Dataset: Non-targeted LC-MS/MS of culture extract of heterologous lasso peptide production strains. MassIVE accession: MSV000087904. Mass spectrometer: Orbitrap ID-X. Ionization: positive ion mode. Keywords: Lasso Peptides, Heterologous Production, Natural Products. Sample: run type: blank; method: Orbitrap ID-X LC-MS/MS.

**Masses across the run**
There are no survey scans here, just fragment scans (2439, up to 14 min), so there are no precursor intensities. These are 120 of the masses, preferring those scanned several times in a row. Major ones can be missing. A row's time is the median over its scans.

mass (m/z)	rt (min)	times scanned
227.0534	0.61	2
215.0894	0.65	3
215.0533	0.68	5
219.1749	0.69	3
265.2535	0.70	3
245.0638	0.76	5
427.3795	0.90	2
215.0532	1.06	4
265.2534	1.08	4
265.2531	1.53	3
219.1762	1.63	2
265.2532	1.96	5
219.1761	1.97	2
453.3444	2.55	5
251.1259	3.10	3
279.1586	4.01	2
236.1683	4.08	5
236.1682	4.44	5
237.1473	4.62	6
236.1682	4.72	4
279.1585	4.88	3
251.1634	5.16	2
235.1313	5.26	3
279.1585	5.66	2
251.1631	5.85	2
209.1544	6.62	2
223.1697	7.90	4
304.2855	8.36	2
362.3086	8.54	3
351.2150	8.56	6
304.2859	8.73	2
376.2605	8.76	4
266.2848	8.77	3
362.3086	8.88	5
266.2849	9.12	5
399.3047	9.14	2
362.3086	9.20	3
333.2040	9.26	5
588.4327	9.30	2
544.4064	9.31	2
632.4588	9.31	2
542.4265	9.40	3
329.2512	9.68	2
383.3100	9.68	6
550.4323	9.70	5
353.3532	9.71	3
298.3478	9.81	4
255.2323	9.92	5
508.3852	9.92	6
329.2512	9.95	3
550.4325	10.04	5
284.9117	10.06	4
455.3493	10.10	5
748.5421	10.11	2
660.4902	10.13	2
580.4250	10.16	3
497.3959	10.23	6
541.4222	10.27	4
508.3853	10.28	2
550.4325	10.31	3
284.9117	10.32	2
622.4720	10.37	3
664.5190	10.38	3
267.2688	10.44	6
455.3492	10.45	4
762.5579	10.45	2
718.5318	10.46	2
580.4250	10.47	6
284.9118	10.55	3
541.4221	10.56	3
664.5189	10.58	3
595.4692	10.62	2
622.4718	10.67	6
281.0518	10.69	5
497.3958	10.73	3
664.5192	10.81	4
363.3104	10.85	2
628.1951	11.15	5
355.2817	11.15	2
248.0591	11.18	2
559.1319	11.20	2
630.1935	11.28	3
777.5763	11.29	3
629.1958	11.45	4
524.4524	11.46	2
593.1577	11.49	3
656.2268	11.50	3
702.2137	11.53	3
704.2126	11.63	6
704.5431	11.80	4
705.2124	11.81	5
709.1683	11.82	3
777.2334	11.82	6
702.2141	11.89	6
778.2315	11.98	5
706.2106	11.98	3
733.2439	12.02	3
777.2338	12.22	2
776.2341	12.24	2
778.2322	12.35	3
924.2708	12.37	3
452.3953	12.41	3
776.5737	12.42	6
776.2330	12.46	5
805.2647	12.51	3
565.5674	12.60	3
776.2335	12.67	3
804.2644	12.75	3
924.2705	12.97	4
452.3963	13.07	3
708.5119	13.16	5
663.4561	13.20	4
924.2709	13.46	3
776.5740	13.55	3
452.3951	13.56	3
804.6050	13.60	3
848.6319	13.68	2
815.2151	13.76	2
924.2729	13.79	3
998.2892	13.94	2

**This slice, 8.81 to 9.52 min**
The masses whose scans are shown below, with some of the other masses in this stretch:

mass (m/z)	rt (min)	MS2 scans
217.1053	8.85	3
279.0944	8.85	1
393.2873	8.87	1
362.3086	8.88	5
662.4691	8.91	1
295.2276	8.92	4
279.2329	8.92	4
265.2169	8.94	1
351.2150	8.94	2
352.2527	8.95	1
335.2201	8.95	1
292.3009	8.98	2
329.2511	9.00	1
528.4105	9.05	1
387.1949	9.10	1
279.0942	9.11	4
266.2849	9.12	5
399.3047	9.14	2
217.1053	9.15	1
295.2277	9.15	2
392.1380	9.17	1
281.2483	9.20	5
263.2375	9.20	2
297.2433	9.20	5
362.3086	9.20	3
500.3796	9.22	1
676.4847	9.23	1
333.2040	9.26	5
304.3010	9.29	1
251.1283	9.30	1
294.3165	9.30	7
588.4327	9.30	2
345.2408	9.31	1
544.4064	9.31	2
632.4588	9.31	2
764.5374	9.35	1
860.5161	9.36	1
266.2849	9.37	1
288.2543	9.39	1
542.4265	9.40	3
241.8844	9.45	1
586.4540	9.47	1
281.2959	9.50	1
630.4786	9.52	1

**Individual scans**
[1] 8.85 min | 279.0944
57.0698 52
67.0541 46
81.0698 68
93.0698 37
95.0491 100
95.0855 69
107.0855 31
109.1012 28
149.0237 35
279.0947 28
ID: Composition C18H16OP+; not identified further.

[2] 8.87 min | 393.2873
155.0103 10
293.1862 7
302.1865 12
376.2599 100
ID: Tentatively CC(C)(C)C(=O)Nc1cc(NC(=O)C(C)(C)C)cc(NC(=O)C(C)(C)C)c1 (C21H33N3O3, [M+NH4]+). (p = 0.63). Class: Benzene and substituted derivatives.
Structure candidates for C21H33N3O3 [M+NH4]+, most likely first:
- CC(C)(C)C(=O)Nc1cc(NC(=O)C(C)(C)C)cc(NC(=O)C(C)(C)C)c1, p=63%
- N-[3,5-bis(2-methylbutanoylamino)phenyl]-2-methylbutanamide, CCC(C)C(=O)Nc1cc(NC(=O)C(C)CC)cc(NC(=O)C(C)CC)c1, p=5%
- none of these, p=32%
Peak assignments:
- 293.1862 = C16H25N2O3+
- 302.1865 = C19H26O3+•
- 376.2599 = C21H34N3O3+

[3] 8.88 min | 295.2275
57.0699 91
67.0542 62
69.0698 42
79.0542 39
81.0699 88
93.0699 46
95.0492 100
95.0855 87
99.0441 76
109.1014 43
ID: Composition C18H31O3+; not identified further. (p = 1.00).
Peak assignments:
- 57.0699 = C4H9+
- 67.0542 = C5H7+
- 69.0698 = C5H9+
- 79.0542 = C6H7+
- 81.0699 = C6H9+
- 93.0699 = C7H9+
- 95.0492 = C6H7O+
- 95.0855 = C7H11+
- 99.0441 = C5H7O2+
- 109.1014 = C8H13+

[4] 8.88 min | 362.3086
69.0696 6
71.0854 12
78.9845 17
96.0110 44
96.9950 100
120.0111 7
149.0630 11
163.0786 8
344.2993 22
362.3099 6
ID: Best ion formula, uncertain: C23H40NO2+. A better scan would help confirm this. Some main peaks are unassigned, so the spectrum may be mixed.

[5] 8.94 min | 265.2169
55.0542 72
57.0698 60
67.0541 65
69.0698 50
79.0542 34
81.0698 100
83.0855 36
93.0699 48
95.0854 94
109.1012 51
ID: Composition C17H29O2+; not identified further. (p = 1.00). Class: Fatty Acyls.
Peak assignments:
- 55.0542 = C4H7+
- 57.0698 = C4H9+
- 67.0541 = C5H7+
- 69.0698 = C5H9+
- 79.0542 = C6H7+
- 81.0698 = C6H9+
- 83.0855 = C6H11+
- 93.0699 = C7H9+
- 95.0854 = C7H11+
- 109.1012 = C8H13+

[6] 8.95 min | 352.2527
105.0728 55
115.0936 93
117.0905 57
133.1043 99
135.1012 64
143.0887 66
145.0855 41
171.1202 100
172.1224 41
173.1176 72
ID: By mass alone: 135.1012 C6H15O3+. No formula scored well. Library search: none.

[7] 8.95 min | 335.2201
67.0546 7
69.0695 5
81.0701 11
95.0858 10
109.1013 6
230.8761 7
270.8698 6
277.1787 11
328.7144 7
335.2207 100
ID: Ion C18H32NaO4+, likely [M+Na]+ of C18H32O4; structure open.

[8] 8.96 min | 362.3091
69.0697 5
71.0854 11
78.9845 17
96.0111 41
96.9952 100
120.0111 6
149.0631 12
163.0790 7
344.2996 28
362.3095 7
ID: By mass alone: 71.0854 C5H11+, 69.0697 C5H9+. No formula scored well. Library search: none.

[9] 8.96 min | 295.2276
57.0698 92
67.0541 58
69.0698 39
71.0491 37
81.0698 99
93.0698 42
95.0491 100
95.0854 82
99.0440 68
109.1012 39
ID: By mass alone: 109.1012 C8H13+, 95.0854 C7H11+, 93.0698 C7H9+, 81.0698 C6H9+, 69.0698 C5H9+, 67.0541 C5H7+, 57.0698 C4H9+. No formula scored well. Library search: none.

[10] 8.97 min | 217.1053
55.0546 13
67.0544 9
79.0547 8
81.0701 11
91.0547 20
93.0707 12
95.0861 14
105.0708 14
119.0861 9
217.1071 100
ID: Formula candidates: C14H17S+ 0.75. Assuming C14H17S+: fragments: 119.0861 C9H11+, 105.0708 C8H9+, 95.0861 C7H11+, 93.0707 C7H9+, 91.0547 C7H7+, 81.0701 C6H9+, 79.0547 C6H7+, 67.0544 C5H7+, 55.0546 C4H7+. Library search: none.

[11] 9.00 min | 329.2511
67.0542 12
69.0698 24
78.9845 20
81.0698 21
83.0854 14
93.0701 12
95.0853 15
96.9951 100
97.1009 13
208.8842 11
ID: By mass alone: 97.1009 C7H13+, 95.0853 C7H11+, 93.0701 C7H9+, 83.0854 C6H11+, 81.0698 C6H9+, 69.0698 C5H9+, 67.0542 C5H7+. No formula scored well. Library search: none.

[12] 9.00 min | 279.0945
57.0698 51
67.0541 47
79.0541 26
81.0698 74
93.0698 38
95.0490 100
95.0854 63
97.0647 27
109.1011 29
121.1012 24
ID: Composition C18H16OP+; not identified further.

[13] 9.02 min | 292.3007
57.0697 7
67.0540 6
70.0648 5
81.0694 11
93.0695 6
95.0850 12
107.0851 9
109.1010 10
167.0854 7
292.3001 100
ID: Composition C20H38N+; not identified further. (p = 0.95).
Peak assignments:
- 57.0697 = C4H9+
- 67.0540 = C5H7+
- 70.0648 = C4H8N+
- 81.0694 = C6H9+
- 93.0695 = C7H9+
- 95.0850 = C7H11+
- 107.0851 = C8H11+
- 109.1010 = C8H13+
- 292.3001 = precursor

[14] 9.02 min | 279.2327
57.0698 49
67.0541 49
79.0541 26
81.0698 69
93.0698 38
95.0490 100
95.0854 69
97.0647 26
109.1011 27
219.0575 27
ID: Composition C18H31O2+; not identified further. (p = 0.99).
Peak assignments:
- 57.0698 = C4H9+
- 67.0541 = C5H7+
- 79.0541 = C6H7+
- 81.0698 = C6H9+
- 93.0698 = C7H9+
- 95.0490 = C6H7O+
- 95.0854 = C7H11+
- 97.0647 = C6H9O+
- 109.1011 = C8H13+

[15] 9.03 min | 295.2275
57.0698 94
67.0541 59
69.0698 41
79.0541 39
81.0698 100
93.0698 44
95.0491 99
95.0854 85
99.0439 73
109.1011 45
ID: By mass alone: 109.1011 C8H13+, 95.0854 C7H11+, 93.0698 C7H9+, 81.0698 C6H9+, 79.0541 C6H7+, 69.0698 C5H9+, 67.0541 C5H7+, 57.0698 C4H9+. No formula scored well. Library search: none.

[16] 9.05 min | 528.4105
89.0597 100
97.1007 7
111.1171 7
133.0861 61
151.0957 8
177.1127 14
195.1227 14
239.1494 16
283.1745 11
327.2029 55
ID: Ion C26H58NO9+, likely [M+NH4]+ of C26H54O9; structure open. (p = 0.95).
Structure candidates for C26H54O9 [M+NH4]+, most likely first:
- CCCCCCCCCCC(O)COCCOCCOCCOCCOCCOCCOCCO, p=15%
- OCCCCCCCCCCCCOCCOCCOCCOCCOCCOCCOCCO (in silico), p=5%
- CCCCCCCCCCCC(O)OCCOCCOCCOCCOCCOCCOCCO (in silico), p=3%
- none of these, p=77%
Peak assignments:
- 89.0597 = C4H9O2+
- 97.1007 = C7H13+
- 111.1171 = C8H15+
- 151.0957 = C6H15O4+
- 177.1127 = C8H17O4+
- 195.1227 = C8H19O5+
- 239.1494 = C10H23O6+
- 283.1745 = C12H27O7+
- 327.2029 = C14H31O8+

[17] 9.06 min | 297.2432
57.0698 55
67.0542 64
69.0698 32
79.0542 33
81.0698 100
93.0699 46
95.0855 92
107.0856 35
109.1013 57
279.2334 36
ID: A weak lead: FA 18:1;O2, C18H34O4, [M+H-H2O]+. (p = 0.54).
Peak assignments:
- 57.0698 = C4H9+
- 67.0542 = C5H7+
- 69.0698 = C5H9+
- 79.0542 = C6H7+
- 81.0698 = C6H9+
- 93.0699 = C7H9+
- 95.0855 = C7H11+
- 107.0856 = C8H11+
- 109.1013 = C8H13+
- 279.2334 = C18H31O2+

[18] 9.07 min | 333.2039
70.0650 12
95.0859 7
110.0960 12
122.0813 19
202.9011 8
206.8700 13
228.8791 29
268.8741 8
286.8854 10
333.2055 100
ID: By mass alone: 122.0813 C4H12NO3+, 110.0960 C7H12N+, 95.0859 C7H11+, 70.0650 C4H8N+. Possible markers: 70.0650 (proline immonium). No formula scored well. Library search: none.

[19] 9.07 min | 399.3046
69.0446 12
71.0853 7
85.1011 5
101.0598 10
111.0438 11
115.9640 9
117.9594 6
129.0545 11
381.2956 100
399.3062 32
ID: By mass alone: 71.0853 C5H11+, 69.0446 C3H5N2+. Formula candidates: C22H43N2O2S+ 0.37. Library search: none.

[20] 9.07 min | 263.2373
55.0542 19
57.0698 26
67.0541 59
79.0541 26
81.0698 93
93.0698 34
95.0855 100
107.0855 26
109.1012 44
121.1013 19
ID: Composition C18H31O+; not identified further. (p = 1.00). Class: Fatty Acyls.
Peak assignments:
- 55.0542 = C4H7+
- 57.0698 = C4H9+
- 67.0541 = C5H7+
- 79.0541 = C6H7+
- 81.0698 = C6H9+
- 93.0698 = C7H9+
- 95.0855 = C7H11+
- 107.0855 = C8H11+
- 109.1012 = C8H13+
- 121.1013 = C9H13+

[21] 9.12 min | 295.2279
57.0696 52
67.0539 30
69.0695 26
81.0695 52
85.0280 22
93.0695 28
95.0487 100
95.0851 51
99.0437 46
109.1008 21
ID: By mass alone: 109.1008 C8H13+, 95.0851 C7H11+, 93.0695 C7H9+, 85.0280 C4H5O2+, 81.0695 C6H9+, 69.0695 C5H9+, 67.0539 C5H7+, 57.0696 C4H9+. No formula scored well. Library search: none.

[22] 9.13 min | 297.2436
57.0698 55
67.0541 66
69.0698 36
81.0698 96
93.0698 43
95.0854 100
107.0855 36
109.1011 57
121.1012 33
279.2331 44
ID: A weak lead: FA 18:1;O2, C18H34O4, [M+H-H2O]+. (p = 0.54).
Peak assignments:
- 57.0698 = C4H9+
- 67.0541 = C5H7+
- 69.0698 = C5H9+
- 81.0698 = C6H9+
- 93.0698 = C7H9+
- 95.0854 = C7H11+
- 107.0855 = C8H11+
- 109.1011 = C8H13+
- 121.1012 = C9H13+
- 279.2331 = C18H31O2+

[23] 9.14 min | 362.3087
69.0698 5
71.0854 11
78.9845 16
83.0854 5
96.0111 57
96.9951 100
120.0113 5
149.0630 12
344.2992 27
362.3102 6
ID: By mass alone: 83.0854 C6H11+, 71.0854 C5H11+, 69.0698 C5H9+. No formula scored well. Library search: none.

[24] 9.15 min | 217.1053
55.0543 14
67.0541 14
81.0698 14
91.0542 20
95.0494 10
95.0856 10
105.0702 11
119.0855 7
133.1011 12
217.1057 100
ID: Formula candidates: C14H17S+ 0.52. Assuming C14H17S+: fragments: 119.0855 C9H11+, 105.0702 C8H9+, 95.0856 C7H11+, 91.0542 C7H7+, 81.0698 C6H9+, 67.0541 C5H7+, 55.0543 C4H7+. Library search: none.

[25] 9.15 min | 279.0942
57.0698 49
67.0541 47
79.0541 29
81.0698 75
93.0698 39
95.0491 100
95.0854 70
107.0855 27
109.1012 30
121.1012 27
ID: Composition C18H16OP+; not identified further.

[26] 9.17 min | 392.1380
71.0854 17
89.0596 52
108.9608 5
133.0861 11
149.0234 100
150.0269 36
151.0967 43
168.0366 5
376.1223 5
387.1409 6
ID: By mass alone: 89.0596 C4H9O2+, 71.0854 C5H11+. Possible markers: 89.0596 (polyethylene glycol unit). No formula scored well. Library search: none.

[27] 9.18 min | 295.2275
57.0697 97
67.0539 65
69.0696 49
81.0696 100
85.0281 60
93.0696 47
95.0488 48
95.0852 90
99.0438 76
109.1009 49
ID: By mass alone: 109.1009 C8H13+, 95.0852 C7H11+, 93.0696 C7H9+, 85.0281 C4H5O2+, 81.0696 C6H9+, 69.0696 C5H9+, 67.0539 C5H7+, 57.0697 C4H9+. No formula scored well. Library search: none.

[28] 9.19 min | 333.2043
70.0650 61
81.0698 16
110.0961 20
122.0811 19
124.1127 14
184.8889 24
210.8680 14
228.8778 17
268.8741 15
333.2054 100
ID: By mass alone: 124.1127 C8H14N+, 122.0811 C4H12NO3+, 110.0961 C7H12N+, 81.0698 C6H9+, 70.0650 C4H8N+. Possible markers: 70.0650 (proline immonium). No formula scored well. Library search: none.

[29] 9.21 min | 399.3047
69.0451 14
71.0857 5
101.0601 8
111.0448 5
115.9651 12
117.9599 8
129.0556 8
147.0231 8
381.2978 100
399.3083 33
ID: By mass alone: 129.0556 C6H9O3+, 111.0448 C6H7O2+, 101.0601 C5H9O2+, 69.0451 C3H5N2+. No formula scored well. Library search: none.

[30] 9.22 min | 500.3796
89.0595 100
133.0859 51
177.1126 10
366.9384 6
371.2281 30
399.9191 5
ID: Ion C24H54NO9+, likely [M+NH4]+ of C24H50O9; structure open. (p = 0.97). Class: Organooxygen compounds.
Structure candidates for C24H50O9 [M+NH4]+, most likely first:
- CCCCCCCCOCCOCCOCCOCCOCCOCCOCCOCCO, p=47%
- CCCCC(CC)COCCOCCOCCOCCOCCOCCOCCOCCO, p=5%
- none of these, p=48%
Peak assignments:
- 89.0595 = C4H9O2+
- 177.1126 = C8H17O4+
- 371.2281 = C16H35O9+

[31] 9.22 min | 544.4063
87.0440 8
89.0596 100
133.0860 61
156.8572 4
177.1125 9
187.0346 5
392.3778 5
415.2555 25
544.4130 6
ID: Tentatively CCCCCCCCOCCOCCOCCOCCOCCOCCOCCOCCOCCO (C26H54O10, [M+NH4]+). (p = 0.64). Class: Organooxygen compounds.
Structure candidates for C26H54O10 [M+NH4]+, most likely first:
- CCCCCCCCOCCOCCOCCOCCOCCOCCOCCOCCOCCO, p=64%
- CCCCC(CC)COCCOCCOCCOCCOCCOCCOCCOCCOCCO, p=4%
- none of these, p=32%
Peak assignments:
- 87.0440 = C4H7O2+
- 89.0596 = C4H9O2+
- 177.1125 = C8H17O4+
- 415.2555 = C18H39O10+

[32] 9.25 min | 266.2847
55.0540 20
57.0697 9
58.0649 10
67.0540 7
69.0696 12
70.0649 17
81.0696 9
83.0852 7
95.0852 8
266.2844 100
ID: Composition C18H36N+; not identified further. (p = 1.00).
Peak assignments:
- 55.0540 = C4H7+
- 57.0697 = C4H9+
- 58.0649 = C3H8N+
- 67.0540 = C5H7+
- 69.0696 = C5H9+
- 70.0649 = C4H8N+
- 81.0696 = C6H9+
- 83.0852 = C6H11+
- 95.0852 = C7H11+
- 266.2844 = precursor

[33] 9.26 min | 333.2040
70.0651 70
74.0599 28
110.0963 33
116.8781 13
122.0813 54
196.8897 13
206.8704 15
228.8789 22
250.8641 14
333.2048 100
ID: By mass alone: 122.0813 C4H12NO3+, 110.0963 C7H12N+, 74.0599 C3H8NO+, 70.0651 C4H8N+. Possible markers: 70.0651 (proline immonium). No formula scored well. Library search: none.

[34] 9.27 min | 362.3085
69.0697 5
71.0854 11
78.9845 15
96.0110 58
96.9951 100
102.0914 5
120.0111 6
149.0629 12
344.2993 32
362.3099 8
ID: By mass alone: 71.0854 C5H11+, 69.0697 C5H9+. No formula scored well. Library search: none.

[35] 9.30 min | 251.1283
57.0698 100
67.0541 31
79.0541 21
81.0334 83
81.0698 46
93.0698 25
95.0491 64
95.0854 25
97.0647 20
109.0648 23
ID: Ion C14H19O4+, likely [M+H]+ of C14H18O4; structure open. (p = 0.82).
Peak assignments:
- 57.0698 = C4H9+
- 67.0541 = C5H7+
- 79.0541 = C6H7+
- 81.0334 = C5H5O+
- 81.0698 = C6H9+
- 93.0698 = C7H9+
- 95.0491 = C6H7O+
- 95.0854 = C7H11+
- 97.0647 = C6H9O+
- 109.0648 = C7H9O+

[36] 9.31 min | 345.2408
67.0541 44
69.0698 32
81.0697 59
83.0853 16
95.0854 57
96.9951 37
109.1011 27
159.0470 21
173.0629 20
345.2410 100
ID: By mass alone: 109.1011 C8H13+, 95.0854 C7H11+, 83.0853 C6H11+, 81.0697 C6H9+, 69.0698 C5H9+, 67.0541 C5H7+. No formula scored well. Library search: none.

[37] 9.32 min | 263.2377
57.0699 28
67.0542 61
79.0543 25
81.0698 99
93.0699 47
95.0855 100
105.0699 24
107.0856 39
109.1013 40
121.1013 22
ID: Composition C18H31O+; not identified further. (p = 1.00). Class: Fatty Acyls.
Peak assignments:
- 57.0699 = C4H9+
- 67.0542 = C5H7+
- 79.0543 = C6H7+
- 81.0698 = C6H9+
- 93.0699 = C7H9+
- 95.0855 = C7H11+
- 105.0699 = C8H9+
- 107.0856 = C8H11+
- 109.1013 = C8H13+
- 121.1013 = C9H13+

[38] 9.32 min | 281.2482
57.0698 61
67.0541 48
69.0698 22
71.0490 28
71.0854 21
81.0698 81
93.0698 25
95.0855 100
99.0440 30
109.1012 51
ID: Composition C18H33O2+; not identified further. (p = 1.00).
Structure candidates for C18H32O2 [M+H]+, most likely first:
- octadec-9-ene-2,5-dione, CCCCCCCCC=CCCCC(=O)CCC(C)=O, p=6%
- none of these, p=94%
Peak assignments:
- 57.0698 = C4H9+
- 67.0541 = C5H7+
- 69.0698 = C5H9+
- 71.0490 = C4H7O+
- 71.0854 = C5H11+
- 81.0698 = C6H9+
- 93.0698 = C7H9+
- 95.0855 = C7H11+
- 99.0440 = C5H7O2+
- 109.1012 = C8H13+

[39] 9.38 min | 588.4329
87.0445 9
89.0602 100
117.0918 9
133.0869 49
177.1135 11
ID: Ion C28H62NO11+, likely [M+NH4]+ of C28H58O11; structure open. (p = 0.92). Class: Organooxygen compounds. A better scan would help confirm this.
Structure candidates for C28H58O11 [M+NH4]+, most likely first:
- CCCCCCCCOCCOCCOCCOCCOCCOCCOCCOCCOCCOCCO, p=45%
- CCCCC(CC)COCCOCCOCCOCCOCCOCCOCCOCCOCCOCCO, p=5%
- none of these, p=50%
Peak assignments:
- 87.0445 = C4H7O2+
- 89.0602 = C4H9O2+
- 117.0918 = C6H13O2+

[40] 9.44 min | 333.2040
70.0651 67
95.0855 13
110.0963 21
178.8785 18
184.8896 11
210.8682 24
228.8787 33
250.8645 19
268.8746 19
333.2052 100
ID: By mass alone: 110.0963 C7H12N+, 95.0855 C7H11+, 70.0651 C4H8N+. Possible markers: 70.0651 (proline immonium). No formula scored well. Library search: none.

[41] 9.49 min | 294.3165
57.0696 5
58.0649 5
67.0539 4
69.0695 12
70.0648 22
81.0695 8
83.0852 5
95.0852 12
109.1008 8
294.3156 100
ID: Composition C20H40N+; not identified further. (p = 1.00).
Peak assignments:
- 57.0696 = C4H9+
- 58.0649 = C3H8N+
- 67.0539 = C5H7+
- 69.0695 = C5H9+
- 70.0648 = C4H8N+
- 81.0695 = C6H9+
- 83.0852 = C6H11+
- 95.0852 = C7H11+
- 109.1008 = C8H13+
- 294.3156 = precursor

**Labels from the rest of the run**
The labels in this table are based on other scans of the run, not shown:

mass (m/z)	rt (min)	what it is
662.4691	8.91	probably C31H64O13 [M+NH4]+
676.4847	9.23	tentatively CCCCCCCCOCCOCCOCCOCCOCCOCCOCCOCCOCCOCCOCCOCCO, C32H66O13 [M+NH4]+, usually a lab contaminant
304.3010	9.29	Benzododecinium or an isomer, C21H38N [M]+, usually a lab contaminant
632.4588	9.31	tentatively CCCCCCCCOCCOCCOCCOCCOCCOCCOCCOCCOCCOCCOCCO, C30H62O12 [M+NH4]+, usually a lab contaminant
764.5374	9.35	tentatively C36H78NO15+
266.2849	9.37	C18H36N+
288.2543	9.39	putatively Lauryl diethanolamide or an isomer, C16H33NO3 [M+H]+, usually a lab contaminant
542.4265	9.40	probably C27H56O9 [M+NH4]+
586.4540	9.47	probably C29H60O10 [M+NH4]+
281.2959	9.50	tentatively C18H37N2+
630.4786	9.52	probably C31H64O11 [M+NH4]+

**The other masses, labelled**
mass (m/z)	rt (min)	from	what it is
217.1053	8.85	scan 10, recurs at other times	unknown (perhaps background, or a peak's tail)
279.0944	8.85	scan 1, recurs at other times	probably C18H16OP+ (perhaps background, or a peak's tail)
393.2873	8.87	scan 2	tentatively CC(C)(C)C(=O)Nc1cc(NC(=O)C(C)(C)C)cc(NC(=O)C(C)(C)C)c1, C21H33N3O3 [M+NH4]+, usually a lab contaminant
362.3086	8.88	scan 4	tentatively C23H40NO2+ (the spectrum may be mixed)
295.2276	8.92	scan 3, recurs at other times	C18H31O3+ (perhaps background, or a peak's tail)
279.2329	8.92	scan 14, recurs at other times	C18H31O2+ (perhaps background, or a peak's tail)
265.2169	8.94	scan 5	C17H29O2+
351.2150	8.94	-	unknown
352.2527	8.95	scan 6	unknown
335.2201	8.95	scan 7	probably C18H32O4 [M+Na]+
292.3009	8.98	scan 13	C20H38N+
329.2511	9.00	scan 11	unknown
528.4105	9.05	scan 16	probably C26H54O9 [M+NH4]+
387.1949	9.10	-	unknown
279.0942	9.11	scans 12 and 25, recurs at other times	probably C18H16OP+ (perhaps background, or a peak's tail)
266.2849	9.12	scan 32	C18H36N+
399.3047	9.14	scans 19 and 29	unknown
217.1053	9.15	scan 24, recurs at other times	unknown (perhaps background, or a peak's tail)
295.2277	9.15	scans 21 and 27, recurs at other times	unknown (perhaps background, or a peak's tail)
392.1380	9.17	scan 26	unknown
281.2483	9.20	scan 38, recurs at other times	C18H33O2+ (perhaps background, or a peak's tail)
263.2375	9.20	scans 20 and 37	C18H31O+
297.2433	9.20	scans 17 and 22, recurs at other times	tentatively FA 18:1;O2, C18H34O4 [M+H-H2O]+ (perhaps background, or a peak's tail)
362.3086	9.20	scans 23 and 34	unknown
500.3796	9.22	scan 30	probably C24H50O9 [M+NH4]+, in a PEG-type series, so probably a contaminant
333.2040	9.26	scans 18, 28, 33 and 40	unknown
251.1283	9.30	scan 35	probably C14H18O4 [M+H]+
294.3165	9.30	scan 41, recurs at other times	C20H40N+ (perhaps background, or a peak's tail)
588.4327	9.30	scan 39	probably C28H58O11 [M+NH4]+, in a PEG-type series, so probably a contaminant
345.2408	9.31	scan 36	unknown
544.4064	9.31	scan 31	tentatively CCCCCCCCOCCOCCOCCOCCOCCOCCOCCOCCOCCO, C26H54O10 [M+NH4]+, usually a lab contaminant
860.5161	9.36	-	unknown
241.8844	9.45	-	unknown